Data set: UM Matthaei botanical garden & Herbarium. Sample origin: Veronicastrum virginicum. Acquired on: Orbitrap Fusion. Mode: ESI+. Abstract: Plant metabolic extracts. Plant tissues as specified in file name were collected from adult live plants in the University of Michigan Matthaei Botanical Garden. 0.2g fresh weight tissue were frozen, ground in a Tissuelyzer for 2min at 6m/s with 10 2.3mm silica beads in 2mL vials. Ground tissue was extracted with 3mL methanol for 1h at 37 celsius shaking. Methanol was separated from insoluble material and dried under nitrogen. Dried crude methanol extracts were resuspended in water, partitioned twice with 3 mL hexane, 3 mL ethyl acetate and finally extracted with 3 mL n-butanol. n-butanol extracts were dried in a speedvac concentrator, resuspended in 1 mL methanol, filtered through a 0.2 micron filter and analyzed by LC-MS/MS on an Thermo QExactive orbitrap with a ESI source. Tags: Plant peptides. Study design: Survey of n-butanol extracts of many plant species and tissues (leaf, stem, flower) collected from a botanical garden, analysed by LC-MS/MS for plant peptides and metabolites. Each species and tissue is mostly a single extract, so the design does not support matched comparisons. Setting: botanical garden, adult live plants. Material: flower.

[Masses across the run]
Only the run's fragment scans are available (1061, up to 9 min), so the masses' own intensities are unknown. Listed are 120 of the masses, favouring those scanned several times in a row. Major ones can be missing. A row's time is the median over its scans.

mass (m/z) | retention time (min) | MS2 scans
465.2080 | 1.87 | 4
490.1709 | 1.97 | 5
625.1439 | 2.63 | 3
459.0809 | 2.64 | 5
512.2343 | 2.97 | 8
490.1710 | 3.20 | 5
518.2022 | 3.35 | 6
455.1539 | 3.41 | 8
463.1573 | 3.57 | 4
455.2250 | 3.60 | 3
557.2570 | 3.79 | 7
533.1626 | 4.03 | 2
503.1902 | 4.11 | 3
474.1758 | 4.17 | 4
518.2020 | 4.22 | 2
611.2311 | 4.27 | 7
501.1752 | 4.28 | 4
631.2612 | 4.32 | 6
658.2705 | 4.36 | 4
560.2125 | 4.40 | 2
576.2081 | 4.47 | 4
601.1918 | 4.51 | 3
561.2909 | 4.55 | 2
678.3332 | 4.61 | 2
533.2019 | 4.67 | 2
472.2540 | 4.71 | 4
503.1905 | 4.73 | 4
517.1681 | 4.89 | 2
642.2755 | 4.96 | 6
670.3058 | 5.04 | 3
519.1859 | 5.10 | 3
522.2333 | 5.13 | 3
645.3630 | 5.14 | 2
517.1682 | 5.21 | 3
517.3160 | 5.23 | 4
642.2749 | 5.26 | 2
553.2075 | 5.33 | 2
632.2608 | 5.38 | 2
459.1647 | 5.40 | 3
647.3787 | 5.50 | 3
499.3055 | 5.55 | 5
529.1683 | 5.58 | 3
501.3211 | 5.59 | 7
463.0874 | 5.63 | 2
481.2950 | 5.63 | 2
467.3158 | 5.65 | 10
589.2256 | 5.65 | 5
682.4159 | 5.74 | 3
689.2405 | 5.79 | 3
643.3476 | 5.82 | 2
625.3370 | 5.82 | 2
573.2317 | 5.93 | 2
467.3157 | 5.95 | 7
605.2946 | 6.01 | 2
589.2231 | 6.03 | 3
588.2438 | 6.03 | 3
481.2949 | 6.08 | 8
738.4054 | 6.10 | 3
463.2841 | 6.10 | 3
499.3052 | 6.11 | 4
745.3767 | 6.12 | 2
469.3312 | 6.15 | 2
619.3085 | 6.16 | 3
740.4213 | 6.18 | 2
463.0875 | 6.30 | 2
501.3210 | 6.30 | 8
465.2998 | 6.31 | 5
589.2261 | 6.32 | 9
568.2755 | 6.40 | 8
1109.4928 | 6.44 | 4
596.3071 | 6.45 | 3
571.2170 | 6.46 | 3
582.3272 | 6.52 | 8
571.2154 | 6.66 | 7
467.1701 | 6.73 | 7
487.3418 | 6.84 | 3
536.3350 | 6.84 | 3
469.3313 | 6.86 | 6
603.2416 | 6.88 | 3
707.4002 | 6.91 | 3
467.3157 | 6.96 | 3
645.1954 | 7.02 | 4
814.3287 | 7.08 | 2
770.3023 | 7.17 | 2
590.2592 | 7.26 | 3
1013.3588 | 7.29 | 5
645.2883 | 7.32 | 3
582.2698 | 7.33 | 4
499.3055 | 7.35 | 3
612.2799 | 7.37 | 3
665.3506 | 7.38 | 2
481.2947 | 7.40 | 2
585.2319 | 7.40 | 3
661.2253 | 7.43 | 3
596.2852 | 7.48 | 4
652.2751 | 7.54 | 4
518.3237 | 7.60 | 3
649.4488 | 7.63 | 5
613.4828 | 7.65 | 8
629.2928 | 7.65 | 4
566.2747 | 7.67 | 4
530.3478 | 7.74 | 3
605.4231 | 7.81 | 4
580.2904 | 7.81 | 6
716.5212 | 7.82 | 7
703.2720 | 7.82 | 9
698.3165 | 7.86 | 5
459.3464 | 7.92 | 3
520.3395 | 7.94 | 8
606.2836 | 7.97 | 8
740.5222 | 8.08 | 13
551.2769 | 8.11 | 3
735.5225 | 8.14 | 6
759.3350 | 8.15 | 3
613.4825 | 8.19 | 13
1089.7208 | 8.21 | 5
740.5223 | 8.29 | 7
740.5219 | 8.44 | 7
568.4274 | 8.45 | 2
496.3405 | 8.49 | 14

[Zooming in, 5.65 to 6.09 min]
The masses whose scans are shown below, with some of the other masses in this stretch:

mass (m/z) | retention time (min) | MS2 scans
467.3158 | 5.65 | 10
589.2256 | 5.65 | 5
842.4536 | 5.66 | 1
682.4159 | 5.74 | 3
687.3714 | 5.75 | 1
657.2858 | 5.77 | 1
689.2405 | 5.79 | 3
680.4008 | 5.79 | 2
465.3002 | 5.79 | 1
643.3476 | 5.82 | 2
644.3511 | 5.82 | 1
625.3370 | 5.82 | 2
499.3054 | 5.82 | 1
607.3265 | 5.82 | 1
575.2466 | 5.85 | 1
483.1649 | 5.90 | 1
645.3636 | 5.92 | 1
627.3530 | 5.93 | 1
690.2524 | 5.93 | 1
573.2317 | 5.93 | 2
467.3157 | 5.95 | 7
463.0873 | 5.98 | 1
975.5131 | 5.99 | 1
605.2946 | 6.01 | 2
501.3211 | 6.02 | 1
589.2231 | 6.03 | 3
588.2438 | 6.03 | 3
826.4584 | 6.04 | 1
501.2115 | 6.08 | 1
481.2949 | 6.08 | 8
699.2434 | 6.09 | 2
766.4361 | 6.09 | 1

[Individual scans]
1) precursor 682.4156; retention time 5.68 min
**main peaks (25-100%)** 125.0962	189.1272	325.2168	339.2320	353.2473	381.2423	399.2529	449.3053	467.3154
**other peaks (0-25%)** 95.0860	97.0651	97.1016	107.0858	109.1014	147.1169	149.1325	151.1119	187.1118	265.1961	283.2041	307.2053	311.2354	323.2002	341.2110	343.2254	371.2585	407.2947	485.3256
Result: Likely formula C36H56O11 ([M+NH4]+, ion C36H60NO11+). Estimated probability 1.00.
Peak assignments:
  95.0860 C7H11+
  97.0651 C6H9O+
  97.1016 C7H13+
  107.0858 C8H11+
  109.1014 C8H13+
  125.0962 C8H13O+
  147.1169 C11H15+
  149.1325 C11H17+
  151.1119 C10H15O+
  187.1118 C13H15O+
  189.1272 C13H17O+
  265.1961 C20H25+
  307.2053 C22H27O+
  323.2002 C22H27O2+
  325.2168 C22H29O2+
  339.2320 C23H31O2+
  341.2110 C22H29O3+
  353.2473 C24H33O2+
  371.2585 C24H35O3+
  399.2529 C25H35O4+
  485.3256 C30H45O5+ (C6H15NO6 lost)

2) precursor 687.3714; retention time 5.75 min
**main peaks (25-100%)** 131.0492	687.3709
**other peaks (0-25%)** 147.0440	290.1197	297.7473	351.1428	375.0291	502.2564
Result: Elutes with scan 1, and together they fit one molecule, C36H56O11, as [M+NH4]+ there and [M+Na]+ here. That would make the ion C36H56NaO11+.
Peak assignments:
  147.0440 C9H7O2+
  687.3709 precursor

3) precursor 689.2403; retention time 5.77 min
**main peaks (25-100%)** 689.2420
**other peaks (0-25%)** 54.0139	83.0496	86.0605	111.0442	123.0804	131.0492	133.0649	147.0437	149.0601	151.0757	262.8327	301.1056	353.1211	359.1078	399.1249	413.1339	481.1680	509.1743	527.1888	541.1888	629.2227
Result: Best ion formula, uncertain: C32H42NaO15+. Estimated probability 0.72.
Peak assignments:
  83.0496 C5H7O+
  111.0442 C6H7O2+
  123.0804 C8H11O+
  133.0649 C9H9O+
  147.0437 C9H7O2+
  149.0601 C9H9O2+
  151.0757 C9H11O2+
  301.1056 C15H18NaO5+
  353.1211 C15H22NaO8+
  359.1078 C26H15O2+
  399.1249 C16H24NaO10+
  481.1680 C21H30NaO11+
  527.1888 C26H32NaO10+ (C6H10O5 lost)
  541.1888 C23H34NaO13+ (C9H8O2 lost)
  629.2227 C30H38NaO13+ (C2H4O2 lost)
  689.2420 precursor

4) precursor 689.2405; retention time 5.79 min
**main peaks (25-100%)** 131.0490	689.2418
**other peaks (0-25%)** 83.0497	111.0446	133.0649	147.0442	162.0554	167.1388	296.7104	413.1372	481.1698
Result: Best ion formula, uncertain: C32H42NaO15+. A better scan would help confirm this. Estimated probability 0.71.
Peak assignments:
  83.0497 C5H7O+
  111.0446 C6H7O2+
  133.0649 C9H9O+
  147.0442 C9H7O2+
  689.2418 precursor

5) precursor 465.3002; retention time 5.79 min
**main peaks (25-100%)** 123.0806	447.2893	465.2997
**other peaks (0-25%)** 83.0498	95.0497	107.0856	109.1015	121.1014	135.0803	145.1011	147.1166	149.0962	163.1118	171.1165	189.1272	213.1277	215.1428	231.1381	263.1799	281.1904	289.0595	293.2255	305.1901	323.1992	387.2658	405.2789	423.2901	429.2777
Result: The ion is C30H41O4+. Estimated probability 1.00.
Peak assignments:
  83.0498 C5H7O+
  95.0497 C6H7O+
  107.0856 C8H11+
  109.1015 C8H13+
  121.1014 C9H13+
  123.0806 C8H11O+
  135.0803 C9H11O+
  145.1011 C11H13+
  147.1166 C11H15+
  149.0962 C10H13O+
  163.1118 C11H15O+
  171.1165 C13H15+
  189.1272 C13H17O+
  213.1277 C15H17O+
  215.1428 C15H19O+
  231.1381 C15H19O2+
  263.1799 C20H23+
  281.1904 C20H25O+ (C10H16O3 lost)
  293.2255 C22H29+ (C8H12O4 lost)
  305.1901 C22H25O+ (C8H16O3 lost)
  405.2789 C28H37O2+ (C2H4O2 lost)
  423.2901 C28H39O3+ (C2H2O lost)
  429.2777 C30H37O2+ (2 H2O lost)
  447.2893 C30H39O3+ (H2O lost)
  465.2997 precursor

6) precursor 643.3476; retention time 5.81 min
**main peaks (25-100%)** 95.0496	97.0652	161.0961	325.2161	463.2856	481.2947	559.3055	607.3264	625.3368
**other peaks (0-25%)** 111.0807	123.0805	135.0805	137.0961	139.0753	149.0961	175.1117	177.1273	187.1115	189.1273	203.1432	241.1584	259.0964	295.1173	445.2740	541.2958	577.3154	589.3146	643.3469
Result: The ion is C36H51O10+. Estimated probability 0.94.
Peak assignments:
  95.0496 C6H7O+
  97.0652 C6H9O+
  111.0807 C7H11O+
  123.0805 C8H11O+
  135.0805 C9H11O+
  137.0961 C9H13O+
  139.0753 C8H11O2+
  149.0961 C10H13O+
  161.0961 C11H13O+
  175.1117 C12H15O+
  177.1273 C12H17O+
  187.1115 C13H15O+
  189.1273 C13H17O+
  203.1432 C14H19O+
  241.1584 C17H21O+
  259.0964 C15H15O4+
  295.1173 C15H19O6+
  325.2161 C22H29O2+
  445.2740 C30H37O3+ (C6H14O7 lost)
  463.2856 C30H39O4+ (C6H12O6 lost)
  481.2947 C30H41O5+ (C6H10O5 lost)
  541.2958 C35H41O5+
  559.3055 C35H43O6+
  577.3154 C35H45O7+
  589.3146 C36H45O7+ (3 H2O lost)
  607.3264 C36H47O8+ (2 H2O lost)
  625.3368 C36H49O9+ (H2O lost)
  643.3469 precursor

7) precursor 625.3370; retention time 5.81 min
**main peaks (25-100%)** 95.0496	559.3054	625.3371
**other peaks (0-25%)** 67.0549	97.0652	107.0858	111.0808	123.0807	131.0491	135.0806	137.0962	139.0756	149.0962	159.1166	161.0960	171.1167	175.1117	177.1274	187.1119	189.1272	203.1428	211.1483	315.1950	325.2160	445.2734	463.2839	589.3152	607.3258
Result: The ion is C36H49O9+. Estimated probability 0.99.
Peak assignments:
  67.0549 C5H7+
  95.0496 C6H7O+
  97.0652 C6H9O+
  107.0858 C8H11+
  111.0808 C7H11O+
  123.0807 C8H11O+
  135.0806 C9H11O+
  137.0962 C9H13O+
  139.0756 C8H11O2+
  149.0962 C10H13O+
  159.1166 C12H15+
  161.0960 C11H13O+
  171.1167 C13H15+
  175.1117 C12H15O+
  177.1274 C12H17O+
  187.1119 C13H15O+
  189.1272 C13H17O+
  203.1428 C14H19O+
  211.1483 C16H19+
  315.1950 C20H27O3+
  325.2160 C22H29O2+
  445.2734 C30H37O3+ (C6H12O6 lost)
  463.2839 C30H39O4+ (C6H10O5 lost)
  559.3054 C35H43O6+
  589.3152 C36H45O7+ (2 H2O lost)
  607.3258 C36H47O8+ (H2O lost)
  625.3371 precursor

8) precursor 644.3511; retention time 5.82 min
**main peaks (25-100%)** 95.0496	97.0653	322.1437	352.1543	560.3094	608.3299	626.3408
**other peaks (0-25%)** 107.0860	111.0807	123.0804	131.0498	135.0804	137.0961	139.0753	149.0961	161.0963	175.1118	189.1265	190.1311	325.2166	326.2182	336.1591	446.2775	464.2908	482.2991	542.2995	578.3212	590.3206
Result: The ion is C36H51O10+. The selected precursor is its M+1 isotope peak.

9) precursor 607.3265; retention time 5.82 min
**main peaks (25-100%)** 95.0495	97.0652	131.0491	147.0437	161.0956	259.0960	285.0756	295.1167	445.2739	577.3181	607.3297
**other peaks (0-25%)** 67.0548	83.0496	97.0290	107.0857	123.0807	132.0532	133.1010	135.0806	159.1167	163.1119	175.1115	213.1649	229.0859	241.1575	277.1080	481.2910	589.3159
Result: Best ion formula, uncertain: C36H47O8+. Estimated probability 0.58.
Peak assignments:
  67.0548 C5H7+
  83.0496 C5H7O+
  95.0495 C6H7O+
  97.0290 C5H5O2+
  97.0652 C6H9O+
  107.0857 C8H11+
  123.0807 C8H11O+
  133.1010 C10H13+
  135.0806 C9H11O+
  147.0437 C9H7O2+
  159.1167 C12H15+
  161.0956 C11H13O+
  163.1119 C11H15O+
  175.1115 C12H15O+
  213.1649 C16H21+
  229.0859 C14H13O3+
  259.0960 C15H15O4+
  277.1080 C15H17O5+
  285.0756 C16H13O5+
  295.1167 C15H19O6+
  445.2739 C30H37O3+ (C6H10O5 lost)
  577.3181 C35H45O7+ (CH2O lost)
  589.3159 C36H45O7+ (H2O lost)
  607.3297 precursor

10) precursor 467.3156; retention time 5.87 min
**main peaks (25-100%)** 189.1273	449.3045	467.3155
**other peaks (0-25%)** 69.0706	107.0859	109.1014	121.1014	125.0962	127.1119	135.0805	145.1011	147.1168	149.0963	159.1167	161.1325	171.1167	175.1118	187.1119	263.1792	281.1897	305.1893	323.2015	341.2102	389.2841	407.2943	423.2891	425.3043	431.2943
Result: The ion is C30H43O4+. Estimated probability 0.99. Class: Steroids and steroid derivatives.
Peak assignments:
  69.0706 C5H9+
  107.0859 C8H11+
  109.1014 C8H13+
  121.1014 C9H13+
  125.0962 C8H13O+
  127.1119 C8H15O+
  135.0805 C9H11O+
  145.1011 C11H13+
  147.1168 C11H15+
  149.0963 C10H13O+
  159.1167 C12H15+
  161.1325 C12H17+
  171.1167 C13H15+
  175.1118 C12H15O+
  187.1119 C13H15O+
  189.1273 C13H17O+
  263.1792 C20H23+
  281.1897 C20H25O+ (C10H18O3 lost)
  305.1893 C22H25O+ (C8H18O3 lost)
  323.2015 C22H27O2+ (C8H16O2 lost)
  341.2102 C22H29O3+ (C8H14O lost)
  389.2841 C28H37O+ (C2H6O3 lost)
  407.2943 C28H39O2+ (C2H4O2 lost)
  423.2891 C28H39O3+ (C2H4O lost)
  425.3043 C28H41O3+ (C2H2O lost)
  431.2943 C30H39O2+ (2 H2O lost)
  449.3045 C30H41O3+ (H2O lost)
  467.3155 precursor

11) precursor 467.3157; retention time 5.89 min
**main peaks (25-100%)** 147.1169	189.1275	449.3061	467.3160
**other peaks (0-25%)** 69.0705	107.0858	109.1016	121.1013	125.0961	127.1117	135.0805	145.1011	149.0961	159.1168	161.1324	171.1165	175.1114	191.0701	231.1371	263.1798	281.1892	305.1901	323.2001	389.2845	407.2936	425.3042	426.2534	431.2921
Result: The ion is C30H43O4+. Estimated probability 0.99.
Peak assignments:
  69.0705 C5H9+
  107.0858 C8H11+
  109.1016 C8H13+
  121.1013 C9H13+
  125.0961 C8H13O+
  127.1117 C8H15O+
  135.0805 C9H11O+
  145.1011 C11H13+
  147.1169 C11H15+
  149.0961 C10H13O+
  159.1168 C12H15+
  161.1324 C12H17+
  171.1165 C13H15+
  175.1114 C12H15O+
  189.1275 C13H17O+
  191.0701 C11H11O3+
  263.1798 C20H23+
  281.1892 C20H25O+ (C10H18O3 lost)
  305.1901 C22H25O+ (C8H18O3 lost)
  323.2001 C22H27O2+ (C8H16O2 lost)
  389.2845 C28H37O+ (C2H6O3 lost)
  407.2936 C28H39O2+ (C2H4O2 lost)
  425.3042 C28H41O3+ (C2H2O lost)
  449.3061 C30H41O3+ (H2O lost)
  467.3160 precursor

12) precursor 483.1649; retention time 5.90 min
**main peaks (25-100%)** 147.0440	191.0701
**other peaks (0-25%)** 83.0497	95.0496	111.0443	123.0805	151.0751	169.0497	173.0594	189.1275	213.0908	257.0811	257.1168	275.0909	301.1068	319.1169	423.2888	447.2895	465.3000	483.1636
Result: Ranked ion formulas (unconfirmed): C26H27O9+, score 0.81. If C26H27O9+: assigned product ions: 319.1169 C17H19O6+, 275.0909 C15H15O5+, 213.0908 C14H13O2+, 191.0701 C11H11O3+, 147.0440 C9H7O2+, 123.0805 C8H11O+, 111.0443 C6H7O2+, 83.0497 C5H7O+.

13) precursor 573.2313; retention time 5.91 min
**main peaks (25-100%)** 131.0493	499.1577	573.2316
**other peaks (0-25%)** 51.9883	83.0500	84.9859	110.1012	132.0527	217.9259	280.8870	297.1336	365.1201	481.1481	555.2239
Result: Best ion formula, uncertain: C28H38NaO11+. Estimated probability 0.57.
Peak assignments:
  83.0500 C5H7O+
  297.1336 C15H21O6+
  365.1201 C16H22NaO8+
  499.1577 C24H28NaO10+ (C4H10O lost)
  555.2239 C28H36NaO10+ (H2O lost)
  573.2316 precursor

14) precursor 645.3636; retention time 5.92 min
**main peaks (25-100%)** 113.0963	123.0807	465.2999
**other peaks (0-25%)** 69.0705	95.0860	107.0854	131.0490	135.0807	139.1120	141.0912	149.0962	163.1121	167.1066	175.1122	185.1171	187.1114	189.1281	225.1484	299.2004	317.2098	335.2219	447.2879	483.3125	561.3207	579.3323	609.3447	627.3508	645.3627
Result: The ion is C36H53O10+. Estimated probability 0.96.
Peak assignments:
  69.0705 C5H9+
  95.0860 C7H11+
  107.0854 C8H11+
  113.0963 C7H13O+
  123.0807 C8H11O+
  135.0807 C9H11O+
  139.1120 C9H15O+
  141.0912 C8H13O2+
  149.0962 C10H13O+
  163.1121 C11H15O+
  167.1066 C10H15O2+
  175.1122 C12H15O+
  185.1171 C10H17O3+
  187.1114 C13H15O+
  189.1281 C13H17O+
  225.1484 C13H21O3+
  299.2004 C20H27O2+
  335.2219 C20H31O4+
  465.2999 C30H41O4+ (C6H12O6 lost)
  483.3125 C30H43O5+ (C6H10O5 lost)
  561.3207 C35H45O6+
  579.3323 C35H47O7+
  609.3447 C36H49O8+ (2 H2O lost)
  627.3508 C36H51O9+ (H2O lost)
  645.3627 precursor

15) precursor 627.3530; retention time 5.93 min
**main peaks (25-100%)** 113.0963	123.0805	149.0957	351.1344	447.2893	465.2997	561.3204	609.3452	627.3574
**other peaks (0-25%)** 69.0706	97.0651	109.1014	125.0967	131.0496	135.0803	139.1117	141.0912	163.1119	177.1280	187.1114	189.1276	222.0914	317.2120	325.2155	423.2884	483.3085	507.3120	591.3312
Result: Best ion formula, uncertain: C36H51O9+. Estimated probability 0.85.
Peak assignments:
  69.0706 C5H9+
  97.0651 C6H9O+
  109.1014 C8H13+
  113.0963 C7H13O+
  123.0805 C8H11O+
  125.0967 C8H13O+
  135.0803 C9H11O+
  139.1117 C9H15O+
  141.0912 C8H13O2+
  149.0957 C10H13O+
  163.1119 C11H15O+
  177.1280 C12H17O+
  187.1114 C13H15O+
  189.1276 C13H17O+
  317.2120 C20H29O3+
  325.2155 C22H29O2+
  423.2884 C28H39O3+
  447.2893 C30H39O3+ (C6H12O6 lost)
  465.2997 C30H41O4+ (C6H10O5 lost)
  507.3120 C32H43O5+ (C4H8O4 lost)
  561.3204 C35H45O6+
  591.3312 C36H47O7+ (2 H2O lost)
  609.3452 C36H49O8+ (H2O lost)
  627.3574 precursor

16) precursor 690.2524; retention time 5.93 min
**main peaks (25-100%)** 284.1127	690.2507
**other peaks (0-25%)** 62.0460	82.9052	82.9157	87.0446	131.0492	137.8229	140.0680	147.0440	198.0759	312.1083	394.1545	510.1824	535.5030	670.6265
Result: Ranked ion formulas (unconfirmed): C35H41NNaO12+, score 0.09. By mass alone: 87.0446 C4H7O2+.

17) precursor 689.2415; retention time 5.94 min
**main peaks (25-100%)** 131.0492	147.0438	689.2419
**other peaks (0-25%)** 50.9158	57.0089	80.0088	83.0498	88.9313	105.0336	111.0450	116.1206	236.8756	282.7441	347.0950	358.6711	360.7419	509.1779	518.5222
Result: Best ion formula, uncertain: C32H42NaO15+. Estimated probability 0.73.
Peak assignments:
  83.0498 C5H7O+
  105.0336 C7H5O+
  111.0450 C6H7O2+
  147.0438 C9H7O2+
  347.0950 C12H20NaO10+
  509.1779 C26H30NaO9+ (C6H12O6 lost)
  689.2419 precursor

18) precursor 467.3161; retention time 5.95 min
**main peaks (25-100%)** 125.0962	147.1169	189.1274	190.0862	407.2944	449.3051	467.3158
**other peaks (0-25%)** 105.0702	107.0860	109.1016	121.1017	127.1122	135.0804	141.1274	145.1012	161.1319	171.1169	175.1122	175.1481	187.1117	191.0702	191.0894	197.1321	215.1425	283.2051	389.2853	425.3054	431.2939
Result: The ion is C30H43O4+. Estimated probability 0.92.
Peak assignments:
  105.0702 C8H9+
  107.0860 C8H11+
  109.1016 C8H13+
  121.1017 C9H13+
  125.0962 C8H13O+
  127.1122 C8H15O+
  135.0804 C9H11O+
  141.1274 C9H17O+
  145.1012 C11H13+
  147.1169 C11H15+
  161.1319 C12H17+
  171.1169 C13H15+
  175.1122 C12H15O+
  175.1481 C13H19+
  187.1117 C13H15O+
  189.1274 C13H17O+
  191.0702 C11H11O3+
  197.1321 C15H17+
  215.1425 C15H19O+
  283.2051 C20H27O+ (C10H16O3 lost)
  389.2853 C28H37O+ (C2H6O3 lost)
  407.2944 C28H39O2+ (C2H4O2 lost)
  425.3054 C28H41O3+ (C2H2O lost)
  431.2939 C30H39O2+ (2 H2O lost)
  449.3051 C30H41O3+ (H2O lost)
  467.3158 precursor

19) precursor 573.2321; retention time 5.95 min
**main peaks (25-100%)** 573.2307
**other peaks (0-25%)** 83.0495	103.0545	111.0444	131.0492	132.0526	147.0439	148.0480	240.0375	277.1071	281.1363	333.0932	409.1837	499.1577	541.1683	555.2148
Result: Best ion formula, uncertain: C28H38NaO11+. Estimated probability 0.57.
Peak assignments:
  103.0545 C8H7+
  111.0444 C6H7O2+
  147.0439 C9H7O2+
  277.1071 C15H17O5+
  281.1363 C13H22NaO5+
  409.1837 C19H30NaO8+ (C9H8O3 lost)
  499.1577 C24H28NaO10+ (C4H10O lost)
  573.2307 precursor

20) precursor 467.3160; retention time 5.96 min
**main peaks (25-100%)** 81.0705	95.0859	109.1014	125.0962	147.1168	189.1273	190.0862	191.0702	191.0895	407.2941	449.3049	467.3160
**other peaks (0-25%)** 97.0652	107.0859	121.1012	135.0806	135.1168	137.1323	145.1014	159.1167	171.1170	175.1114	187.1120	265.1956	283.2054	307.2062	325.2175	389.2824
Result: The ion is C30H43O4+. Estimated probability 1.00.
Peak assignments:
  81.0705 C6H9+
  95.0859 C7H11+
  97.0652 C6H9O+
  107.0859 C8H11+
  109.1014 C8H13+
  121.1012 C9H13+
  125.0962 C8H13O+
  135.0806 C9H11O+
  135.1168 C10H15+
  137.1323 C10H17+
  145.1014 C11H13+
  147.1168 C11H15+
  159.1167 C12H15+
  171.1170 C13H15+
  175.1114 C12H15O+
  187.1120 C13H15O+
  189.1273 C13H17O+
  191.0702 C11H11O3+
  265.1956 C20H25+
  283.2054 C20H27O+ (C10H16O3 lost)
  307.2062 C22H27O+ (C8H16O3 lost)
  325.2175 C22H29O2+ (C8H14O2 lost)
  407.2941 C28H39O2+ (C2H4O2 lost)
  449.3049 C30H41O3+ (H2O lost)
  467.3160 precursor

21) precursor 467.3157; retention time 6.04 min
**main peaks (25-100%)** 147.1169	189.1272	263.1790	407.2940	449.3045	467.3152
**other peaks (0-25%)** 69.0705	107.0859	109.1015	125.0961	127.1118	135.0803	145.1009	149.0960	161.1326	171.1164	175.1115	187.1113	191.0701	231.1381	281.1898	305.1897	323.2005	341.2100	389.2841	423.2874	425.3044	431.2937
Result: The ion is C30H43O4+. Estimated probability 0.99. Class: Steroids and steroid derivatives.
Peak assignments:
  69.0705 C5H9+
  107.0859 C8H11+
  109.1015 C8H13+
  125.0961 C8H13O+
  127.1118 C8H15O+
  135.0803 C9H11O+
  145.1009 C11H13+
  147.1169 C11H15+
  149.0960 C10H13O+
  161.1326 C12H17+
  171.1164 C13H15+
  175.1115 C12H15O+
  187.1113 C13H15O+
  189.1272 C13H17O+
  191.0701 C11H11O3+
  231.1381 C15H19O2+
  263.1790 C20H23+
  281.1898 C20H25O+ (C10H18O3 lost)
  305.1897 C22H25O+ (C8H18O3 lost)
  323.2005 C22H27O2+ (C8H16O2 lost)
  389.2841 C28H37O+ (C2H6O3 lost)
  407.2940 C28H39O2+ (C2H4O2 lost)
  425.3044 C28H41O3+ (C2H2O lost)
  431.2937 C30H39O2+ (2 H2O lost)
  449.3045 C30H41O3+ (H2O lost)
  467.3152 precursor

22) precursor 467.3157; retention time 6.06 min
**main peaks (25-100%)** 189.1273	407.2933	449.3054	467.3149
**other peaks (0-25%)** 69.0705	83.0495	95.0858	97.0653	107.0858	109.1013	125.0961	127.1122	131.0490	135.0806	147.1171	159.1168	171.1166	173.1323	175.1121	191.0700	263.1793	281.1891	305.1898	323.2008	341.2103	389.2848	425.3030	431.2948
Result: The ion is C30H43O4+. Estimated probability 0.99.
Peak assignments:
  69.0705 C5H9+
  83.0495 C5H7O+
  95.0858 C7H11+
  97.0653 C6H9O+
  107.0858 C8H11+
  109.1013 C8H13+
  125.0961 C8H13O+
  127.1122 C8H15O+
  135.0806 C9H11O+
  147.1171 C11H15+
  159.1168 C12H15+
  171.1166 C13H15+
  173.1323 C13H17+
  175.1121 C12H15O+
  189.1273 C13H17O+
  191.0700 C11H11O3+
  263.1793 C20H23+
  305.1898 C22H25O+ (C8H18O3 lost)
  323.2008 C22H27O2+ (C8H16O2 lost)
  341.2103 C22H29O3+ (C8H14O lost)
  389.2848 C28H37O+ (C2H6O3 lost)
  407.2933 C28H39O2+ (C2H4O2 lost)
  431.2948 C30H39O2+ (2 H2O lost)
  449.3054 C30H41O3+ (H2O lost)
  467.3149 precursor

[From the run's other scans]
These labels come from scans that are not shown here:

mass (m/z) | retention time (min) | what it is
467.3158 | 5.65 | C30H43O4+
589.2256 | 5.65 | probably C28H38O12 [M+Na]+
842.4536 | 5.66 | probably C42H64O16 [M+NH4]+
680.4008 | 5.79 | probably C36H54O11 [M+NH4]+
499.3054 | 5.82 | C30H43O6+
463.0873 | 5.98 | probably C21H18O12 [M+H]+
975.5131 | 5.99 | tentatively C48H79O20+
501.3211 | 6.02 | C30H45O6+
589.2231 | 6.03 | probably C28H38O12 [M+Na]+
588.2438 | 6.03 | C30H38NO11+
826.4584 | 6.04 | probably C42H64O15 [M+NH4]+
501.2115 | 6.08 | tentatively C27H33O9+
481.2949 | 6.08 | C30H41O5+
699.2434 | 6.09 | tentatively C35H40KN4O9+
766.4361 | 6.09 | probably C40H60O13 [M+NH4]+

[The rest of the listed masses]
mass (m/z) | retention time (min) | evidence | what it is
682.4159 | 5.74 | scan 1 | probably C36H56O11 [M+NH4]+
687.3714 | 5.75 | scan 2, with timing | probably [M+Na]+ of the molecule that gives 682.4159 (C36H56O11)
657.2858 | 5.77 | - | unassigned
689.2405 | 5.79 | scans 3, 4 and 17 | tentatively C32H42NaO15+
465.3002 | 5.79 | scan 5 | C30H41O4+
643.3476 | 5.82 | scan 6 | C36H51O10+
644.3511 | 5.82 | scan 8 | perhaps an isotope peak of C36H51O10+
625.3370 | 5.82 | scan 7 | C36H49O9+
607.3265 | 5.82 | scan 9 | tentatively C36H47O8+
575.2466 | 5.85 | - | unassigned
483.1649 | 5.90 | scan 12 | unassigned
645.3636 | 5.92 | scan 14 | C36H53O10+
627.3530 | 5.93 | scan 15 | tentatively C36H51O9+
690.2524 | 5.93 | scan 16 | unassigned
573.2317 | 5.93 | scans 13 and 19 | tentatively C28H38NaO11+
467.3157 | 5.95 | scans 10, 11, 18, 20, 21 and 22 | C30H43O4+
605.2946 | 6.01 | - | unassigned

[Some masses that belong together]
- At 5.74 min, 2 masses probably come from one molecule, C36H56O11: 682.4159 [M+NH4]+ and 687.3714 [M+Na]+.